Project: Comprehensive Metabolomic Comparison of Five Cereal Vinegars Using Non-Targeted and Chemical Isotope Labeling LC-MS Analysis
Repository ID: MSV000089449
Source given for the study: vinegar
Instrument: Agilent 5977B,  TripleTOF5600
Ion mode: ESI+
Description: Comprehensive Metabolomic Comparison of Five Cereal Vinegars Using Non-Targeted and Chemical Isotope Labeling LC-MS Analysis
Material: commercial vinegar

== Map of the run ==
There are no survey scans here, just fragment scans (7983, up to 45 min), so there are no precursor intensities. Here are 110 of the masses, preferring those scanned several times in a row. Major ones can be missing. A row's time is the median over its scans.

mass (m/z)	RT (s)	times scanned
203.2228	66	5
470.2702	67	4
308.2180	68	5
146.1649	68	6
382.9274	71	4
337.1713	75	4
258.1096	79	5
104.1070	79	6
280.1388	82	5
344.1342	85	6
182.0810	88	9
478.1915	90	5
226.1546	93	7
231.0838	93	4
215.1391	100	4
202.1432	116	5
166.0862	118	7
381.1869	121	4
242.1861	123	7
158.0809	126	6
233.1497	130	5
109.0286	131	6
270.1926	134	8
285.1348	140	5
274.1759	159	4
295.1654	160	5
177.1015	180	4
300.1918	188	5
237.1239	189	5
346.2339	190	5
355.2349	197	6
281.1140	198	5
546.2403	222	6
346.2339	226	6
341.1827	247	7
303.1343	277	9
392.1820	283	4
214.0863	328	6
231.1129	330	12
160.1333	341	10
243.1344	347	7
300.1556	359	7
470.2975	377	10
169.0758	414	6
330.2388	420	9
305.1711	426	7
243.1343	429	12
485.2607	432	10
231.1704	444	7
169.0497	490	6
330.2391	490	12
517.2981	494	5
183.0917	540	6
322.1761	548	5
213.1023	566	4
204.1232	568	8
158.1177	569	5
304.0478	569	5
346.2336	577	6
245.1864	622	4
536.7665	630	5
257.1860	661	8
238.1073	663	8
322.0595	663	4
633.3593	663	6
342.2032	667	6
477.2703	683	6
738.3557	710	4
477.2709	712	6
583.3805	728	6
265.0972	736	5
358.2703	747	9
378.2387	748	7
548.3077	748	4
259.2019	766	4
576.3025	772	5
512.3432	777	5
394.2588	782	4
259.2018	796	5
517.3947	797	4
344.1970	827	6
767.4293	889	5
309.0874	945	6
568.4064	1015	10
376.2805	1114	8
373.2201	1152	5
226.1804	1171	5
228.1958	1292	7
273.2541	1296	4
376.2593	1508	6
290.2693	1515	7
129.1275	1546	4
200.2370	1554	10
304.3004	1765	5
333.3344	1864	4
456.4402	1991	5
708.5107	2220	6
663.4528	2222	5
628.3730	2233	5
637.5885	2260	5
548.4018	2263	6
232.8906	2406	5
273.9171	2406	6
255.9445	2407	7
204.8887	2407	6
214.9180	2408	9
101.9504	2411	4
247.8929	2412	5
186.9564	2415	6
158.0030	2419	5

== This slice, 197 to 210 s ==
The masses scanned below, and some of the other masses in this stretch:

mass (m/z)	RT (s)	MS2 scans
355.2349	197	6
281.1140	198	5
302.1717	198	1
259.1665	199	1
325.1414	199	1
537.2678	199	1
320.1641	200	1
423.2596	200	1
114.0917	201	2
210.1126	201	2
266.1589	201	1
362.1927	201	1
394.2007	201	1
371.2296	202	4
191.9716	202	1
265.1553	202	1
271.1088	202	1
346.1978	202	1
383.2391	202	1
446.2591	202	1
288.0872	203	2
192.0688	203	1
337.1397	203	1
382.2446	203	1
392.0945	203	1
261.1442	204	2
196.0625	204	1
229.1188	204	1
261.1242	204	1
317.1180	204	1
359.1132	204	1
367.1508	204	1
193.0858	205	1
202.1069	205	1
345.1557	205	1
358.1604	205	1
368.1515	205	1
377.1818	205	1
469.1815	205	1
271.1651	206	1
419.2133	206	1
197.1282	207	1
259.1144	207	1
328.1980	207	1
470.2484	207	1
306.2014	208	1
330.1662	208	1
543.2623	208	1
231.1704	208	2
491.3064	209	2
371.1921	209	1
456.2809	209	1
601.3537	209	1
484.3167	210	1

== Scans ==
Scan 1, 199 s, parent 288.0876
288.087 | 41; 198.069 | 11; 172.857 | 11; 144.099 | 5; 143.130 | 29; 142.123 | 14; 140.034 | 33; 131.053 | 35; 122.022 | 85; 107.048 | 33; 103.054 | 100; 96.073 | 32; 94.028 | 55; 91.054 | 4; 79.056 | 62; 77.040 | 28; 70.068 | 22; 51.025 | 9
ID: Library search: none. Formula: undetermined. Fragments with one fitting formula: 140.034 C6H6NO3+, 103.054 C8H7+.

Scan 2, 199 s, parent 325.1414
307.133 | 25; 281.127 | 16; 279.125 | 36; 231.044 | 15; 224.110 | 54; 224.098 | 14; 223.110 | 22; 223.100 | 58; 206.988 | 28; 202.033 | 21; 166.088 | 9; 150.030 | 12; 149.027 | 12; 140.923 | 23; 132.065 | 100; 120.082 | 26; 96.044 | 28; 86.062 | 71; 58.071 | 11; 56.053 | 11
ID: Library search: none. Formula: undetermined. Losses from the precursor: H2O to 307.133. Fragments with one fitting formula: 132.065 C5H10NO3+, 120.082 C8H10N+. Possible markers: 120.082 (phenylalanine immonium).

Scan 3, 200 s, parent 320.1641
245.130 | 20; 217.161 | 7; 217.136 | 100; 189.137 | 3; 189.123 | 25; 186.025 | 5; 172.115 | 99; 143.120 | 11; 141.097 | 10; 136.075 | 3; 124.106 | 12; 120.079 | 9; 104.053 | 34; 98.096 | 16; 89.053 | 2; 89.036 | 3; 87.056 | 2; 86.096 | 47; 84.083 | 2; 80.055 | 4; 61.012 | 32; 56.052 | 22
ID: [M+H]+ of C13H25N3O4S; a weak lead is Met-Leu-Gly, CSCCC(N)C(=O)NC(CC(C)C)C(=O)NCC(=O)O or something close to it. Confidence 0.51. Class: Carboxylic acids and derivatives.
Candidates for C13H25N3O4S [M+H]+, with the chance of each: Met-Leu-Gly, CSCCC(N)C(=O)NC(CC(C)C)C(=O)NCC(=O)O 0.18; Met-Ile-Gly, CCC(C)C(NC(=O)C(N)CCSC)C(=O)NCC(=O)O 0.11; other 0.71
Peaks: 61.012 = C2H5S+; 86.096 = C5H12N+; 98.096 = C6H12N+; 104.053 = C4H10NS+; 172.115 = C9H18NS+ loss of C4H8N2O4; 189.123 = C8H17N2O3+ loss of C5H9NOS; 217.136 = C13H17N2O+; 245.130 = C11H21N2O2S+ loss of C2H5NO2

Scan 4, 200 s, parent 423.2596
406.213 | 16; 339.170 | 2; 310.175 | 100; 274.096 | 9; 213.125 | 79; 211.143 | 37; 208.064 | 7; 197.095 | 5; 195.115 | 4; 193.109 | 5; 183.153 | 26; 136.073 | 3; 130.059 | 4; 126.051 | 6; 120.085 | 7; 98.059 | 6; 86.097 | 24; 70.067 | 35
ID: Likely formula C21H34N4O5 ([M+H]+, ion C21H35N4O5+). Confidence 0.96. Class: Polypeptides.
Candidates for C21H34N4O5 [M+H]+, with the chance of each: CC(C)CC(N)C(=O)N1CCCC1C(=O)N1CCCC1C(=O)N1CCCC1C(=O)O (in silico) 0.12; CCC(C)C(N)C(=O)N1CCCC1C(=O)N1CCCC1C(=O)N1CCCC1C(=O)O (in silico) 0.09; other 0.79
Peaks: 86.097 = C5H12N+; 211.143 = C11H19N2O2+; 213.125 = C10H17N2O3+; 310.175 = C15H24N3O4+ loss of C6H11NO

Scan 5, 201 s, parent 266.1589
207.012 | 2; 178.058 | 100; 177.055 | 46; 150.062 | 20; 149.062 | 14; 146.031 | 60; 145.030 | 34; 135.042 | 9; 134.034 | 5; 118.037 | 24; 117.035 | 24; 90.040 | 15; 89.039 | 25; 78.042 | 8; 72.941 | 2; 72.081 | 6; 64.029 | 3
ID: Ion formula C14H21N2O3+; adduct and structure open. The selected precursor is its M+1 isotope peak.

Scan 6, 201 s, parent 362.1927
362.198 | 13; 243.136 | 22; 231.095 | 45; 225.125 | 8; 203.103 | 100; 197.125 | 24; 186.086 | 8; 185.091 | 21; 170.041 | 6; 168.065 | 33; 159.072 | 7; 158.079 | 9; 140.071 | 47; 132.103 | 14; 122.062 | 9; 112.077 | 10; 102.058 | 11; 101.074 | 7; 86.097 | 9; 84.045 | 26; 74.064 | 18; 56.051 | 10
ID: Likely formula C15H27N3O7 ([M+H]+, ion C15H28N3O7+). Confidence 0.97.
Candidates for C15H27N3O7 [M+H]+, with the chance of each: Thr-Glu-Leu, CC(C)CC(NC(=O)C(CCC(=O)O)NC(=O)C(N)C(C)O)C(=O)O 0.07; Thr-Glu-Ile, CCC(C)C(NC(=O)C(CCC(=O)O)NC(=O)C(N)C(C)O)C(=O)O 0.04; other 0.89
Peaks: 84.045 = C4H6NO+; 86.097 = C5H12N+; 132.103 = C6H14NO2+; 140.071 = C7H10NO2+; 168.065 = C8H10NO3+ loss of C7H18N2O4; 185.091 = C8H13N2O3+ loss of C7H15NO4; 203.103 = C8H15N2O4+ loss of C7H13NO3; 225.125 = C11H17N2O3+ loss of C4H11NO4; 243.136 = C11H19N2O4+ loss of C4H9NO3

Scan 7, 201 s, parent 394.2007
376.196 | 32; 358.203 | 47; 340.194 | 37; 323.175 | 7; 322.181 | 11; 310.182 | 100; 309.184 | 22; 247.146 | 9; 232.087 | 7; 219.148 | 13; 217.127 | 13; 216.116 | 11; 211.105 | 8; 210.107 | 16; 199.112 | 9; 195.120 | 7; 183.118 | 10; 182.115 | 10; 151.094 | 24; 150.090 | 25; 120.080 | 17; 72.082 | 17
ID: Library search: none. Candidate ion formulas, none certain: C16H32N3O6S+, score 0.09.

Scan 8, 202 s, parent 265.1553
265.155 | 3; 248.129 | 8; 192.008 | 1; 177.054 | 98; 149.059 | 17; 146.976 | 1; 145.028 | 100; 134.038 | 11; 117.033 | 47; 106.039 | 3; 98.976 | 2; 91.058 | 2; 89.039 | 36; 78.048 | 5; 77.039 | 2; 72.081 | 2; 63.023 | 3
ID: Neutral formula C14H20N2O3 ([M+H]+); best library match Feruloylputrescine, SMILES COc1cc(C=CC(=O)NCCCCN)ccc1O. Belongs to Phenylpropanoids and polyketides / Cinnamic acids and derivatives.
Peaks: 72.081 = C4H10N+ (*CCCCN); 89.039 = C7H5+ loss of C7H16N2O3; 117.033 = C8H5O+ loss of C6H16N2O2; 134.038 = C8H6O2+•; 145.028 = C9H5O2+; 149.059 = C9H9O2+ (*C=Cc1ccc(O)c(OC)c1); 177.054 = C10H9O3+ feruloyl acylium; 248.129 = C14H18NO3+ loss of NH3; 265.155 = precursor

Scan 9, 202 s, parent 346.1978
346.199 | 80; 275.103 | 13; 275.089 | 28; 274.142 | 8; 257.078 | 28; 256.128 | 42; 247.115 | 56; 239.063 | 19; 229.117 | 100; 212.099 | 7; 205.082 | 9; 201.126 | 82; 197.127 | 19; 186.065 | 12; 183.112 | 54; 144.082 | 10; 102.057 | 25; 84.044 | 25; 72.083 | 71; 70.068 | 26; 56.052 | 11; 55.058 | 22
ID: Best ion formula, uncertain: C15H28N3O6+.

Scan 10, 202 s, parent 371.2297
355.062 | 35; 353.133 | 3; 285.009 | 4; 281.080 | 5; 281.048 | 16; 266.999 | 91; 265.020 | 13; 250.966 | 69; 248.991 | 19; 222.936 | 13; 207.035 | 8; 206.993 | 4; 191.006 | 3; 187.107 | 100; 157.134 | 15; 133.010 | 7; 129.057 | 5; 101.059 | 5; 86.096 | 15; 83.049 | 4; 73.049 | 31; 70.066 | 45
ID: Likely siloxane background ion. Confidence 0.95.

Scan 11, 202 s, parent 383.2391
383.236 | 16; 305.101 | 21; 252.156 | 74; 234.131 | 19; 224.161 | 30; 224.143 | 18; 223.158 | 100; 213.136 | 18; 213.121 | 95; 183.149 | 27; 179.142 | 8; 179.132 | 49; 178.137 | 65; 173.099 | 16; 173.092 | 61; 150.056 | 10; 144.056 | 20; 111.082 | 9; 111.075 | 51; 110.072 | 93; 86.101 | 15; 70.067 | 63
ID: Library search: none. Formula: undetermined. Fragments with one fitting formula: 111.082 C7H11O+.

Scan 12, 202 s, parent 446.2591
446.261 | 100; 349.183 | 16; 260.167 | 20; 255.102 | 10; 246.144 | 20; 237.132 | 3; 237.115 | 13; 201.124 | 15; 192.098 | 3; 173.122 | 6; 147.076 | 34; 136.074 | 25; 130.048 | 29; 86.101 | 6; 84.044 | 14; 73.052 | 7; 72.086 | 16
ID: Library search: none. Formula: undetermined. Fragments with one fitting formula: 147.076 C5H11N2O3+, 84.044 C4H6NO+. Possible markers: 84.044 (glutamate or glutamine fragment).

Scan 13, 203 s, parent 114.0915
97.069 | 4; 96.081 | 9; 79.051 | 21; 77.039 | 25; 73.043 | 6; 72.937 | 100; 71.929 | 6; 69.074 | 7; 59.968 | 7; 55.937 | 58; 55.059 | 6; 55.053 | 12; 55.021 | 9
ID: Best ion formula, uncertain: C6H12NO+. This scan alone may not settle the call. Some main peaks are unassigned, so the spectrum may be mixed.

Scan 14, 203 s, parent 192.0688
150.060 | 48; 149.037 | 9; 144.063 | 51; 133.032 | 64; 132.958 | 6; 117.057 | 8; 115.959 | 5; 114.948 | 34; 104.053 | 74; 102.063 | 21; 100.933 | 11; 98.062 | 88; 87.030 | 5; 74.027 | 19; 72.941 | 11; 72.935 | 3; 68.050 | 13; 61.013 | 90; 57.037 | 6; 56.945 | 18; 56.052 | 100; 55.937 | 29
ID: Ion formula C7H14NO3S+; adduct and structure open. This scan alone may not settle the call. Some main peaks are unassigned, so the spectrum may be mixed.

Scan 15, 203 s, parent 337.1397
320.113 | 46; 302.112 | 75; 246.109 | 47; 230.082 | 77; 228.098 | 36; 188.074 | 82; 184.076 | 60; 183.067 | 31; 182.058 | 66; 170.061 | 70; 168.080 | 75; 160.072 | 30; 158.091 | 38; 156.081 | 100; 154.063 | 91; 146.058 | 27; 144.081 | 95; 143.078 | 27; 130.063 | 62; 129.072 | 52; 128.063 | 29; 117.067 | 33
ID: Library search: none. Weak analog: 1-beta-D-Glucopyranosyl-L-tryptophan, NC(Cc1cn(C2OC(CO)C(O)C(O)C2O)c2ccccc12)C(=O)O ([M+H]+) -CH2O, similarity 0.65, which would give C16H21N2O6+. Formula: undetermined. Losses from the precursor: NH3 to 320.113. Fragments with one fitting formula: 156.081 C11H10N+, 144.081 C10H10N+.

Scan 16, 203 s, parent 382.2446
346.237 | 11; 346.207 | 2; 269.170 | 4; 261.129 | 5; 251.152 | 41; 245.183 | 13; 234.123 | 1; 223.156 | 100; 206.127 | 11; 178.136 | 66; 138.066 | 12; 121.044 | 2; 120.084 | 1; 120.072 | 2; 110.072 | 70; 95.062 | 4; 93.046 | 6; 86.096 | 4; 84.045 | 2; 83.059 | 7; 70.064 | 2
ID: Likely formula C18H31N5O4 ([M+H]+, ion C18H32N5O4+). Confidence 0.97. Class: Polypeptides.
Candidates for C18H31N5O4 [M+H]+, with the chance of each: CC(C)CC(NC(=O)C(CC(C)C)NC(=O)C(N)Cc1cnc[nH]1)C(=O)O 0.16; CCC(C)C(NC(=O)C(CC(C)C)NC(=O)C(N)Cc1cnc[nH]1)C(=O)O 0.08; CCC(C)C(NC(=O)C(NC(=O)C(N)Cc1cnc[nH]1)C(C)CC)C(=O)O 0.08; CCC(C)C(NC(=O)C(N)Cc1cnc[nH]1)C(=O)NC(CC(C)C)C(=O)O 0.06; other 0.62
Peaks: 86.096 = C5H12N+; 110.072 = C5H8N3+; 138.066 = C6H8N3O+; 178.136 = C12H18O+•; 223.156 = C11H19N4O+ loss of C7H13NO3

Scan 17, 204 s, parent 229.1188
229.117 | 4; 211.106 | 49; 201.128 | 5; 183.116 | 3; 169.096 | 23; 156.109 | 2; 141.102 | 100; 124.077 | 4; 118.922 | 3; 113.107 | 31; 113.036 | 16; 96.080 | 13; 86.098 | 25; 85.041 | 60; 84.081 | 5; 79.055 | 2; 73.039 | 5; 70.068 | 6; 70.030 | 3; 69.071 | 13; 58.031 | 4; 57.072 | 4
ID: Ion formula C10H17N2O4+; adduct and structure open. Confidence 1.00. Class: Carboxylic acids and derivatives. May be an in-source fragment.
Peaks: 69.071 = C5H9+ loss of C5H8N2O4; 73.039 = C2H5N2O+ loss of C8H12O3; 84.081 = C5H10N+ loss of C5H7NO4; 85.041 = C3H5N2O+ loss of C7H12O3; 86.098 = C5H12N+ loss of C5H5NO4; 96.080 = C6H10N+ loss of C4H7NO4; 113.107 = C6H13N2+ loss of C4H4O4; 124.077 = C7H10NO+ loss of C3H7NO3; 141.102 = C7H13N2O+ loss of C3H4O3; 229.117 = precursor

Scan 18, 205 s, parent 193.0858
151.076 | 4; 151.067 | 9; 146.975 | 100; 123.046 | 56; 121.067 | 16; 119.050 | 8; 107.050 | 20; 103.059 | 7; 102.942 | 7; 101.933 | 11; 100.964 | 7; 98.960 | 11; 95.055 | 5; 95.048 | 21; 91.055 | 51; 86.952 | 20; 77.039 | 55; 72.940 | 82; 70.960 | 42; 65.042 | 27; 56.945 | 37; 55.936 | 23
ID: Best ion formula, uncertain: C11H13O3+. Some main peaks are unassigned, so the spectrum may be mixed.

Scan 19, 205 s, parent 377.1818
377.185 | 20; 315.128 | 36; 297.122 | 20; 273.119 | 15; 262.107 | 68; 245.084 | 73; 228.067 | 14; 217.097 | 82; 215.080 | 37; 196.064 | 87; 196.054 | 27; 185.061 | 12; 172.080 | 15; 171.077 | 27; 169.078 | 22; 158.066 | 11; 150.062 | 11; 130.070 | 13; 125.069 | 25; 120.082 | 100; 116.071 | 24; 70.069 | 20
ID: Likely formula C18H24N4O5 ([M+H]+, ion C18H25N4O5+). This scan alone may not settle the call. Confidence 0.88.
Candidates for C18H24N4O5 [M+H]+, with the chance of each: Phe-Asn-Pro, NC(=O)CC(NC(=O)C(N)Cc1ccccc1)C(=O)N1CCCC1C(=O)O 0.40; other 0.60
Peaks: 116.071 = C5H10NO2+; 120.082 = C8H10N+; 171.077 = C7H11N2O3+; 185.061 = C12H9O2+ loss of C6H16N4O3; 196.054 = C13H8O2+•; 196.064 = C12H8N2O+•; 215.080 = C9H13NO5+•; 217.097 = C12H13N2O2+ loss of C6H12N2O3; 228.067 = C13H10NO3+ loss of C5H15N3O2; 262.107 = C14H16NO4+ loss of C4H9N3O; 273.119 = C10H17N4O5+ loss of C8H8; 377.185 = precursor

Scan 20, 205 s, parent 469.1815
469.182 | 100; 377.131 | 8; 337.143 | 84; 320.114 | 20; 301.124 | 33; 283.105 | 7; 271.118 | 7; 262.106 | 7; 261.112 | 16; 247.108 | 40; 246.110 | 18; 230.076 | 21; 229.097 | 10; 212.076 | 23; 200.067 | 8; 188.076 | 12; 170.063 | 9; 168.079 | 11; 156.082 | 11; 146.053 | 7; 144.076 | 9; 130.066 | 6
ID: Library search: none. Formula: undetermined. Fragments with one fitting formula: 156.082 C11H10N+, 144.076 C5H10N3O2+, 130.066 C9H8N+.

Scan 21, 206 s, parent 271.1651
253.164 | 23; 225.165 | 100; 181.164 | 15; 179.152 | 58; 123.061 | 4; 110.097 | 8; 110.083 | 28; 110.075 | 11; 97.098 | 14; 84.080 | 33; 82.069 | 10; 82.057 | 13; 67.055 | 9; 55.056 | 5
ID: Likely formula C13H22N2O4 ([M+H]+, ion C13H23N2O4+).

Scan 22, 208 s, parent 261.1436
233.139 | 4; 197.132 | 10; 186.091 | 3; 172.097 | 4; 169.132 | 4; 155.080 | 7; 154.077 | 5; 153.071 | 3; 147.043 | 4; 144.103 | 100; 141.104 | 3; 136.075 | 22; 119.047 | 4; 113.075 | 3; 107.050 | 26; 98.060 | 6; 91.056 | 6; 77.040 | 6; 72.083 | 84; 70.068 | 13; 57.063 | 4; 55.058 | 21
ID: Likely formula C11H20N2O5 ([M+H]+, ion C11H21N2O5+). Confidence 0.78. Class: Carboxylic acids and derivatives.
Peaks: 98.060 = C5H8NO+ loss of C6H13NO4; 107.050 = C7H7O+; 136.075 = C8H10NO+; 144.103 = C7H14NO2+ loss of C4H7NO3; 172.097 = C8H14NO3+ loss of C3H7NO2

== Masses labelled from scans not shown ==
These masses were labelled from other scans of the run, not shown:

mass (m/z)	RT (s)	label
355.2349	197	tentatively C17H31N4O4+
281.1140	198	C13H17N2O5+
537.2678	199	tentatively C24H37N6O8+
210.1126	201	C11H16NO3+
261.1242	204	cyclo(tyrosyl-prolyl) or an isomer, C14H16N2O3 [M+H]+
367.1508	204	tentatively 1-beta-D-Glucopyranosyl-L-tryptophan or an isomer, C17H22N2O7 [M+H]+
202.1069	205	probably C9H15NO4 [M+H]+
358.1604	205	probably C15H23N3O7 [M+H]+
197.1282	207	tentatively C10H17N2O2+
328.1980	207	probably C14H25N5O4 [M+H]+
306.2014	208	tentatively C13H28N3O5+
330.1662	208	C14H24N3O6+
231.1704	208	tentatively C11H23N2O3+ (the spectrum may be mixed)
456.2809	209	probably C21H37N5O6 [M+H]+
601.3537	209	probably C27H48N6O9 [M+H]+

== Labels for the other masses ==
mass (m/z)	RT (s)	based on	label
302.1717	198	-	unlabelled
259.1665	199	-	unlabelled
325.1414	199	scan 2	unlabelled
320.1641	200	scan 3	tentatively Met-Leu-Gly or an isomer, C13H25N3O4S [M+H]+
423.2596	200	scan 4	probably C21H34N4O5 [M+H]+
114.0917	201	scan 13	tentatively C6H12NO+ (the spectrum may be mixed)
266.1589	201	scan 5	perhaps an isotope peak of C14H21N2O3+
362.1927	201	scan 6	probably C15H27N3O7 [M+H]+
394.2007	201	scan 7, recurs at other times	unlabelled (perhaps background, or a peak's tail)
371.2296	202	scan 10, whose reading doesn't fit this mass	unlabelled
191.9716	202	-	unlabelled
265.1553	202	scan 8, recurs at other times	putatively Feruloylputrescine, C14H20N2O3 [M+H]+ (perhaps background, or a peak's tail)
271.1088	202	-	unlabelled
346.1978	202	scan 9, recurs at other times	tentatively C15H28N3O6+ (perhaps background, or a peak's tail)
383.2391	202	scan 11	unlabelled
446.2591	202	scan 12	unlabelled
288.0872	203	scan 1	unlabelled
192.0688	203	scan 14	probably C7H14NO3S+ (the spectrum may be mixed)
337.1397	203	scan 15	unlabelled
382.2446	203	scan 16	probably C18H31N5O4 [M+H]+
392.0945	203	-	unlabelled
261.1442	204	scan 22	probably C11H20N2O5 [M+H]+
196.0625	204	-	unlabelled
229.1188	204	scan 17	C10H17N2O4+
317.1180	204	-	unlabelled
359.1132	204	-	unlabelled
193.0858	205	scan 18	tentatively C11H13O3+ (the spectrum may be mixed)
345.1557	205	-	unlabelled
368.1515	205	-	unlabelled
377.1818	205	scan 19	probably C18H24N4O5 [M+H]+
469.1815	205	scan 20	unlabelled
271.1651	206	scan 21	probably C13H22N2O4 [M+H]+
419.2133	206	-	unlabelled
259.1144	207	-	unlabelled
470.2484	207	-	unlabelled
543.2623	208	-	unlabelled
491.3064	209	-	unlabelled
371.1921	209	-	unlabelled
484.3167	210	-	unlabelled